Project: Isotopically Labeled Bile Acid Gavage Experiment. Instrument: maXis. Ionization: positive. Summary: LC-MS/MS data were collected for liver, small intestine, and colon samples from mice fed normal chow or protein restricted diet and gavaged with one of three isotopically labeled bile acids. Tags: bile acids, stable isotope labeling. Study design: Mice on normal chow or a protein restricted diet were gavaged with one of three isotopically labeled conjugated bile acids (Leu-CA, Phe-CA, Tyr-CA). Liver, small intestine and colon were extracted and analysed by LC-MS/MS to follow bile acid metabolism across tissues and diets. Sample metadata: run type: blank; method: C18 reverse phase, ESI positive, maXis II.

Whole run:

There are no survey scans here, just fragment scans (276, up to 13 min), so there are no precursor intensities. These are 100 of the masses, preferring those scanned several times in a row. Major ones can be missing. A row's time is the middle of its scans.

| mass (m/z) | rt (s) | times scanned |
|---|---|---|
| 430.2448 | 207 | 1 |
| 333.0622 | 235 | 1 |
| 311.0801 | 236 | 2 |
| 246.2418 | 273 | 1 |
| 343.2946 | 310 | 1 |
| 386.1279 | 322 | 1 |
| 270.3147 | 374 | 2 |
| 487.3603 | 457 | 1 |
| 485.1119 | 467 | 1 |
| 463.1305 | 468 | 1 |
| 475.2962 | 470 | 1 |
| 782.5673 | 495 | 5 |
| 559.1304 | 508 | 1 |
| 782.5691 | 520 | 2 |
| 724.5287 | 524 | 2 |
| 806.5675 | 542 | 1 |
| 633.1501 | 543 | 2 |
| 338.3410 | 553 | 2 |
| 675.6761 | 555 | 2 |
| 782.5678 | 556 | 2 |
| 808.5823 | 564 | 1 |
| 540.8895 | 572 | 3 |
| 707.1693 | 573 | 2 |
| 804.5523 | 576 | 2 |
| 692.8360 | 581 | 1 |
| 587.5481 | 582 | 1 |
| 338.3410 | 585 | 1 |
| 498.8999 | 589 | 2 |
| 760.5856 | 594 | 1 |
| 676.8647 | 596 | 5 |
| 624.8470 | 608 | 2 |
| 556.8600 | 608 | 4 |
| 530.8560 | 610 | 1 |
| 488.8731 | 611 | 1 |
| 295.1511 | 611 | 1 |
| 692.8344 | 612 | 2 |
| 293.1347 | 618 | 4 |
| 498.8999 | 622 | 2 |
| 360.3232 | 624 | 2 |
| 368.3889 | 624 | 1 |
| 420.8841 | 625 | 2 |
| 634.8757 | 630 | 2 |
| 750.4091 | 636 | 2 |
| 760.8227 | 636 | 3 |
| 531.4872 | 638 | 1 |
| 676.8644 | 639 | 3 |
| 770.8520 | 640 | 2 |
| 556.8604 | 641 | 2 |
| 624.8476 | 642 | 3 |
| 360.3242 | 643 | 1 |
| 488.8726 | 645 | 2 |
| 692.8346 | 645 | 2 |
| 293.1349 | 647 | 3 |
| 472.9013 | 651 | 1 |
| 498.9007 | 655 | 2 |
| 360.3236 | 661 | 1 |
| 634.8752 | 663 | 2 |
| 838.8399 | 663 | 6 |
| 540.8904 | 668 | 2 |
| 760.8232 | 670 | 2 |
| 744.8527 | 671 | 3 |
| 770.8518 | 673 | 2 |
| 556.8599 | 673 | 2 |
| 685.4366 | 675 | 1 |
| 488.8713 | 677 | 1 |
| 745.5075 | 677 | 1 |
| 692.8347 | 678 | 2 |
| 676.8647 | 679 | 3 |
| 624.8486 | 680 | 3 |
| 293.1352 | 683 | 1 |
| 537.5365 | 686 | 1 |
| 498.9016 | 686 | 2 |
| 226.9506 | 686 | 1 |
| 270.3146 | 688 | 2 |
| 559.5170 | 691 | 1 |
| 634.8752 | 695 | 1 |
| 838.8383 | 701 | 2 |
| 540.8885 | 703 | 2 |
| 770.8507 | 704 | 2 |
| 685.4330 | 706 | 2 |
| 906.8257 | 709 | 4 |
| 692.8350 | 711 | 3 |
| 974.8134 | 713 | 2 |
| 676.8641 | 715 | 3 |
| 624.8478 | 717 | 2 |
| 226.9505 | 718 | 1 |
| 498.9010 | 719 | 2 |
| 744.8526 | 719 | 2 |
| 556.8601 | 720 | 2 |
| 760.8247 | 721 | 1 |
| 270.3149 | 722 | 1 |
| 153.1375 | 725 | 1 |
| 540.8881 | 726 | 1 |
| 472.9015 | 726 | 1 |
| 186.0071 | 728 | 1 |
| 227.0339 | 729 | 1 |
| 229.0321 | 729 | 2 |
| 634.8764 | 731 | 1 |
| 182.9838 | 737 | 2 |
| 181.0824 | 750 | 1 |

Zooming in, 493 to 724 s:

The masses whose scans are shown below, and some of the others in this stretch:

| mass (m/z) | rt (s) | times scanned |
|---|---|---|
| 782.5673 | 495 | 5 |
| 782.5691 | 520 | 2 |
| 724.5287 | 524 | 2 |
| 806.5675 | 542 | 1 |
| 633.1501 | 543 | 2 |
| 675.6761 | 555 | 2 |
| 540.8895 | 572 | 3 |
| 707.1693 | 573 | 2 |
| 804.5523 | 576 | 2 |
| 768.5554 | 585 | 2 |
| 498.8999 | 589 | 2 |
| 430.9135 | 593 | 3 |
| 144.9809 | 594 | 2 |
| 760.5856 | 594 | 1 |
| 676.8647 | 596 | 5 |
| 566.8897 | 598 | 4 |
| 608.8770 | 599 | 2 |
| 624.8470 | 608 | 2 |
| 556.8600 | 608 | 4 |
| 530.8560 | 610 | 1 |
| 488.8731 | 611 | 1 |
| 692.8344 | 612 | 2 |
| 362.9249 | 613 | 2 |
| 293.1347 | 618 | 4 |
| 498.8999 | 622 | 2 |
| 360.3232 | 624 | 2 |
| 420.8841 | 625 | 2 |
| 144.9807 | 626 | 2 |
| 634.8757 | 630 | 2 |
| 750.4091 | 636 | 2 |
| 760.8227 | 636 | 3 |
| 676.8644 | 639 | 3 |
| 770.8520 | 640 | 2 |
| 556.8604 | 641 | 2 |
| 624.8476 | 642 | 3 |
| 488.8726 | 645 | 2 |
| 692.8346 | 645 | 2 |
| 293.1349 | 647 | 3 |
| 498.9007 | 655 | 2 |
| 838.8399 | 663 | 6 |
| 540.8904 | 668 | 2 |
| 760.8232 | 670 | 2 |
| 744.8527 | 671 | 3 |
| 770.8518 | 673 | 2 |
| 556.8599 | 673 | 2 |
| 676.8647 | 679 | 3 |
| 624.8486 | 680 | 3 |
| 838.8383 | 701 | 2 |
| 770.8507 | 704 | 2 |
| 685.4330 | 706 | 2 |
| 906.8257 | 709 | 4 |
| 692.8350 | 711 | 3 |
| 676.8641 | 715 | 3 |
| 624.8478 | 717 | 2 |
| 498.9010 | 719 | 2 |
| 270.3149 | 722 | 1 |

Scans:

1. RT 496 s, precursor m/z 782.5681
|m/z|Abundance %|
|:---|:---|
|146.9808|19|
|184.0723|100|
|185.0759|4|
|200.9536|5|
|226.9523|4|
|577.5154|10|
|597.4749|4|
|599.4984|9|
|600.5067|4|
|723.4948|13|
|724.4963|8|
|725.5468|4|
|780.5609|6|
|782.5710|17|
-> Ion formula C42H82NNaO8P+; adduct and structure open. Class: Glycerophospholipids.
Peak assignments:
  146.9808 C2H5NaO4P+
  599.4984 C37H68NaO4+
  723.4948 C39H73NaO8P+
  782.5710 C42H82NNaO8P+ precursor

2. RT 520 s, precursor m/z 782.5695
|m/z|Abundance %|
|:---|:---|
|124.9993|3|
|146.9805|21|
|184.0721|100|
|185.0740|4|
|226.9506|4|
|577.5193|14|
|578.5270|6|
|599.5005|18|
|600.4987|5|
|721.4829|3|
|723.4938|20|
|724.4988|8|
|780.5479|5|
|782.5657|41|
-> Ion formula C42H82NNaO8P+; adduct and structure open. Class: Glycerophospholipids.
Peak assignments:
  146.9805 C2H5NaO4P+
  577.5193 C37H69O4+
  723.4938 C39H73NaO8P+
  782.5657 C42H82NNaO8P+ precursor

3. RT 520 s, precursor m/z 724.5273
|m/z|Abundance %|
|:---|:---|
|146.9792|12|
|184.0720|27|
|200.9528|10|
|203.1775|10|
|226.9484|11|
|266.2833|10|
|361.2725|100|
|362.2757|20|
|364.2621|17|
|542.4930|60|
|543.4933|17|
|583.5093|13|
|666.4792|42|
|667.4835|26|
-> Ion formula C41H75NO7P+; adduct and structure open. Class: Glycerophospholipids.
Peak assignments:
  184.0720 C5H15NO4P+
  266.2833 C18H36N+
  361.2725 C23H37O3+
  542.4930 C36H64NO2+
  543.4933 C40H63+
  583.5093 C39H67O3+

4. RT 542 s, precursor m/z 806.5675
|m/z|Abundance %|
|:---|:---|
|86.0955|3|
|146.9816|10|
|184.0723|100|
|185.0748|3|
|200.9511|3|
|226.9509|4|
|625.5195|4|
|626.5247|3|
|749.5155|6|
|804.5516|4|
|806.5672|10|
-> Likely formula C46H80NO8P ([M+H]+, ion C46H81NO8P+). Class: Glycerophospholipids.
Peak assignments:
  184.0723 C5H15NO4P+
  806.5672 C46H81NO8P+ precursor

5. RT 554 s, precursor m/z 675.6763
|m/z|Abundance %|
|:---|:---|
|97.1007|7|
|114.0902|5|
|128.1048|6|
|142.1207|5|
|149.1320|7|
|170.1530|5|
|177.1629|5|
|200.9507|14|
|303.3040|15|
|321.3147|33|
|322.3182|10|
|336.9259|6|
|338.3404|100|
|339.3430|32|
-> Ion formula C44H87N2O2+; adduct and structure open. Class: Fatty Acyls.
Peak assignments:
  97.1007 C7H13+
  114.0902 C6H12NO+
  149.1320 C11H17+
  170.1530 C10H20NO+
  177.1629 C13H21+
  303.3040 C22H39+
  321.3147 C22H41O+
  338.3404 C22H44NO+

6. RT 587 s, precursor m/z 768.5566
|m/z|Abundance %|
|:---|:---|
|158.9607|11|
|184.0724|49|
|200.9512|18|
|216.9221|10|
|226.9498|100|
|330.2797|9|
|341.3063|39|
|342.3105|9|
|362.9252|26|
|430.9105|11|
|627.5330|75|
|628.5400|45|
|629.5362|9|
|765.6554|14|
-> Ion formula C43H79NO8P+; adduct and structure open. Class: Glycerophospholipids.
Peak assignments:
  184.0724 C5H15NO4P+
  330.2797 C22H36NO+
  341.3063 C24H39N+•
  627.5330 C41H71O4+
  628.5400 C37H75NO4P+

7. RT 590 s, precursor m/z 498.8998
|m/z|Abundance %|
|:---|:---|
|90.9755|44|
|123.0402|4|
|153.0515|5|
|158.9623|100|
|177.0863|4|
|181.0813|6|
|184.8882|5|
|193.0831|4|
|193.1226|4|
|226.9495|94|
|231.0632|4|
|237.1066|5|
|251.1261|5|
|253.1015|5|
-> Reads as salt cluster ion.

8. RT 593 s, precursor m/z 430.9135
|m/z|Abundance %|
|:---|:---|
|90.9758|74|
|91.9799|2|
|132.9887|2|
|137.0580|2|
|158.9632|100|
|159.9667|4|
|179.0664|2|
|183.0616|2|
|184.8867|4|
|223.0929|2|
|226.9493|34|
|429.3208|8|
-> Reads as salt cluster ion.

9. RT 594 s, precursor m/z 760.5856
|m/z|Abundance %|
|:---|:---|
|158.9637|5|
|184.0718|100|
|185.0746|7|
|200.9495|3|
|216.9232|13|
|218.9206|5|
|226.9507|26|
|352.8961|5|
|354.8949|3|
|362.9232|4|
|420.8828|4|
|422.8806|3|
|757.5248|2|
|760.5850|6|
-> Lipid: PC 34:1 (C42H82NO8P, [M+H]+).
Peak assignments:
  184.0718 C5H15NO4P+
  760.5850 C42H83NO8P+ precursor

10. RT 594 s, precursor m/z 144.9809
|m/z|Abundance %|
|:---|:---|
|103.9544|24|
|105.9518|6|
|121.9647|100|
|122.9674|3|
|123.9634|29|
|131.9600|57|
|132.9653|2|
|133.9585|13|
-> Reads as inorganic or metal-containing ion.

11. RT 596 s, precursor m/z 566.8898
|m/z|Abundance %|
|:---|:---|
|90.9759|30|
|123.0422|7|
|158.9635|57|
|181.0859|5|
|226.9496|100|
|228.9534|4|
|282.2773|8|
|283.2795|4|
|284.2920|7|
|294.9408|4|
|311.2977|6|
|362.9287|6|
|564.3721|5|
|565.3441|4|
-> Reads as salt cluster ion.

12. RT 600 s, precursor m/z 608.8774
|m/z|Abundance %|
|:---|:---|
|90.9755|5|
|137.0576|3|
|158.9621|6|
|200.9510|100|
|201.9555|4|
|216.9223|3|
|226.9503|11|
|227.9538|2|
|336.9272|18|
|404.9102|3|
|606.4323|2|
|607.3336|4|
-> Reads as inorganic or metal-containing ion.

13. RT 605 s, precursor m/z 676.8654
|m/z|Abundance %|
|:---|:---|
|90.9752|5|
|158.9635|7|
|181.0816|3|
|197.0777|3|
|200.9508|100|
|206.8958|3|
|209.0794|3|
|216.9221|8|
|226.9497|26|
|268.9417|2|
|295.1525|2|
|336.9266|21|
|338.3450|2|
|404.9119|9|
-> Reads as inorganic or metal-containing ion.

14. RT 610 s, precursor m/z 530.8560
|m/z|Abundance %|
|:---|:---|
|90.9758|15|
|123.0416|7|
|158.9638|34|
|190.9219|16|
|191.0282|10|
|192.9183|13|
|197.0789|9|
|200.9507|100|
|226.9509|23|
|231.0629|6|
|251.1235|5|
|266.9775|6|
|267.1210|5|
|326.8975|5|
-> Reads as inorganic or metal-containing ion.

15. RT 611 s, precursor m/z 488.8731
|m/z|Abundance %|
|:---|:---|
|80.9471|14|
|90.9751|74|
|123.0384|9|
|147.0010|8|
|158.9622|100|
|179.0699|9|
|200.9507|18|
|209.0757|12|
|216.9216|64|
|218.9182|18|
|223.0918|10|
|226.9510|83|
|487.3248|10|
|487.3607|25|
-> Reads as inorganic or metal-containing ion.

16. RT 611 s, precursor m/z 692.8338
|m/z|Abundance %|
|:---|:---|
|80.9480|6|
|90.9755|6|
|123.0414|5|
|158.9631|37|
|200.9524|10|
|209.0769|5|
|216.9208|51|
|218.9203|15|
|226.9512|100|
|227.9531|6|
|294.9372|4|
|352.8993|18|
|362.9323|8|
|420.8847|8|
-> Reads as inorganic or metal-containing ion.

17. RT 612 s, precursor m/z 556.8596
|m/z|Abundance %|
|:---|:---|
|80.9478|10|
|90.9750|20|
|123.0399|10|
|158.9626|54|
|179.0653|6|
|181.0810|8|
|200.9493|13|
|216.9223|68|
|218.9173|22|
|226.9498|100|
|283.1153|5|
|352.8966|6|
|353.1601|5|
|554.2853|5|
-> Reads as inorganic or metal-containing ion.

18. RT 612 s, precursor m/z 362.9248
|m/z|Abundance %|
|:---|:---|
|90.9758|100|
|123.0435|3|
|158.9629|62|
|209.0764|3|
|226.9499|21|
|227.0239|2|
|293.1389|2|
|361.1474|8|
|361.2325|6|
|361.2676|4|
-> Reads as salt cluster ion.

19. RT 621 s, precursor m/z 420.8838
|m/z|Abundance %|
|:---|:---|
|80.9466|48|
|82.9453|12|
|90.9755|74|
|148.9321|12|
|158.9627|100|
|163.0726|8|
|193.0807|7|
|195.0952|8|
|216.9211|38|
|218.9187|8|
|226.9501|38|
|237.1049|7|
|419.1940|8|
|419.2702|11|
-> Reads as inorganic or metal-containing ion.

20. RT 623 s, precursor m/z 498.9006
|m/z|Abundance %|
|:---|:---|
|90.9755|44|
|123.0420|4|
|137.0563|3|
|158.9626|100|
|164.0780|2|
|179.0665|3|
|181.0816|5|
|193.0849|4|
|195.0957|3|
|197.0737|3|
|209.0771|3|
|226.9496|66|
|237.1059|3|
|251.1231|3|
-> Reads as salt cluster ion.

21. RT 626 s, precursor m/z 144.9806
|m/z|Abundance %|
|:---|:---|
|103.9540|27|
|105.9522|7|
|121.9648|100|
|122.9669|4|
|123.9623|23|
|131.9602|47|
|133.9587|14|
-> Reads as inorganic or metal-containing ion.

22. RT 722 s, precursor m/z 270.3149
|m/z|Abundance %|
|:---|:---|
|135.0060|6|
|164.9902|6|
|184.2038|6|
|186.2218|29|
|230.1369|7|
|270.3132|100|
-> Ion formula C18H40N+; adduct and structure open. Class: Organonitrogen compounds.
Peak assignments:
  186.2218 C12H28N+
  270.3132 C18H40N+ precursor

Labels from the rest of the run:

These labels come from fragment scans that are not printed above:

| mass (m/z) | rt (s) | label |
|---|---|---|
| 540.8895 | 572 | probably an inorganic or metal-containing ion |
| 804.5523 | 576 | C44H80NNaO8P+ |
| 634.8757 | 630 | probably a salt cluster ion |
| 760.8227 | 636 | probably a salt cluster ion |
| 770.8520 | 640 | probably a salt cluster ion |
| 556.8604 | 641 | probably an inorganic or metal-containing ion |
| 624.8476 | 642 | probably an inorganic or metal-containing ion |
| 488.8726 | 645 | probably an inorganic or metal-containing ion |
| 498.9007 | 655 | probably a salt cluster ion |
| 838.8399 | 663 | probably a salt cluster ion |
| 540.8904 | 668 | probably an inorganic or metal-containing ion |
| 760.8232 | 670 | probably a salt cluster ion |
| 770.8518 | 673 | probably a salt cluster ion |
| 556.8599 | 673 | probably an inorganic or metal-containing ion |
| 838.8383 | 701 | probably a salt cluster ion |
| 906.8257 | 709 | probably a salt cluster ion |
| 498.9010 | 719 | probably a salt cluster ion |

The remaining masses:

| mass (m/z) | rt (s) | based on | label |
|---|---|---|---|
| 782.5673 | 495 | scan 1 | C42H82NNaO8P+ |
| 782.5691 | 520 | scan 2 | C42H82NNaO8P+ |
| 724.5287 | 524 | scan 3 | C41H75NO7P+ |
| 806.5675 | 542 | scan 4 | probably C46H80NO8P [M+H]+ |
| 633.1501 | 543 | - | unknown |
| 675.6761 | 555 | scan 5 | C44H87N2O2+ |
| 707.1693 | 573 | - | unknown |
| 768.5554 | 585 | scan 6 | C43H79NO8P+ |
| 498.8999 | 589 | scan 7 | probably a salt cluster ion |
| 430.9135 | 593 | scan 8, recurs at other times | probably a salt cluster ion (perhaps background, or a peak's tail) |
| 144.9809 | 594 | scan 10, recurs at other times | probably an inorganic or metal-containing ion (perhaps background, or a peak's tail) |
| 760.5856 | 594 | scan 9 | PC 34:1, C42H82NO8P [M+H]+ |
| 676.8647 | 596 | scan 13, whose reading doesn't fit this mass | unknown |
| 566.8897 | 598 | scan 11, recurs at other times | probably a salt cluster ion (perhaps background, or a peak's tail) |
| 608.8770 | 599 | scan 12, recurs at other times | probably an inorganic or metal-containing ion (perhaps background, or a peak's tail) |
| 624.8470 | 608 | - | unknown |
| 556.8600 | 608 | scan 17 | probably an inorganic or metal-containing ion |
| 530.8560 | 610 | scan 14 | probably an inorganic or metal-containing ion |
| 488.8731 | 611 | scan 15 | probably an inorganic or metal-containing ion |
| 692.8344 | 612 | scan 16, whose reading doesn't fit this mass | unknown |
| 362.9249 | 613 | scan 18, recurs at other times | probably a salt cluster ion (perhaps background, or a peak's tail) |
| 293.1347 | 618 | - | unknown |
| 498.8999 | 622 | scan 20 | probably a salt cluster ion |
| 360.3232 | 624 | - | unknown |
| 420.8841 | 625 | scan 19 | probably an inorganic or metal-containing ion |
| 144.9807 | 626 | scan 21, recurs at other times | probably an inorganic or metal-containing ion (perhaps background, or a peak's tail) |
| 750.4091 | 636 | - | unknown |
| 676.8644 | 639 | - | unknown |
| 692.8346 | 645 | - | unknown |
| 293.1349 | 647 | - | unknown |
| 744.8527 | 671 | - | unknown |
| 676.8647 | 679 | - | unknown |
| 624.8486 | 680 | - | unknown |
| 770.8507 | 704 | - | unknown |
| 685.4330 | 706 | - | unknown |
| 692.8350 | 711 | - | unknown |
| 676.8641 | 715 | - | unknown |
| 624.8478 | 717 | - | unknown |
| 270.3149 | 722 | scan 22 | C18H40N+ |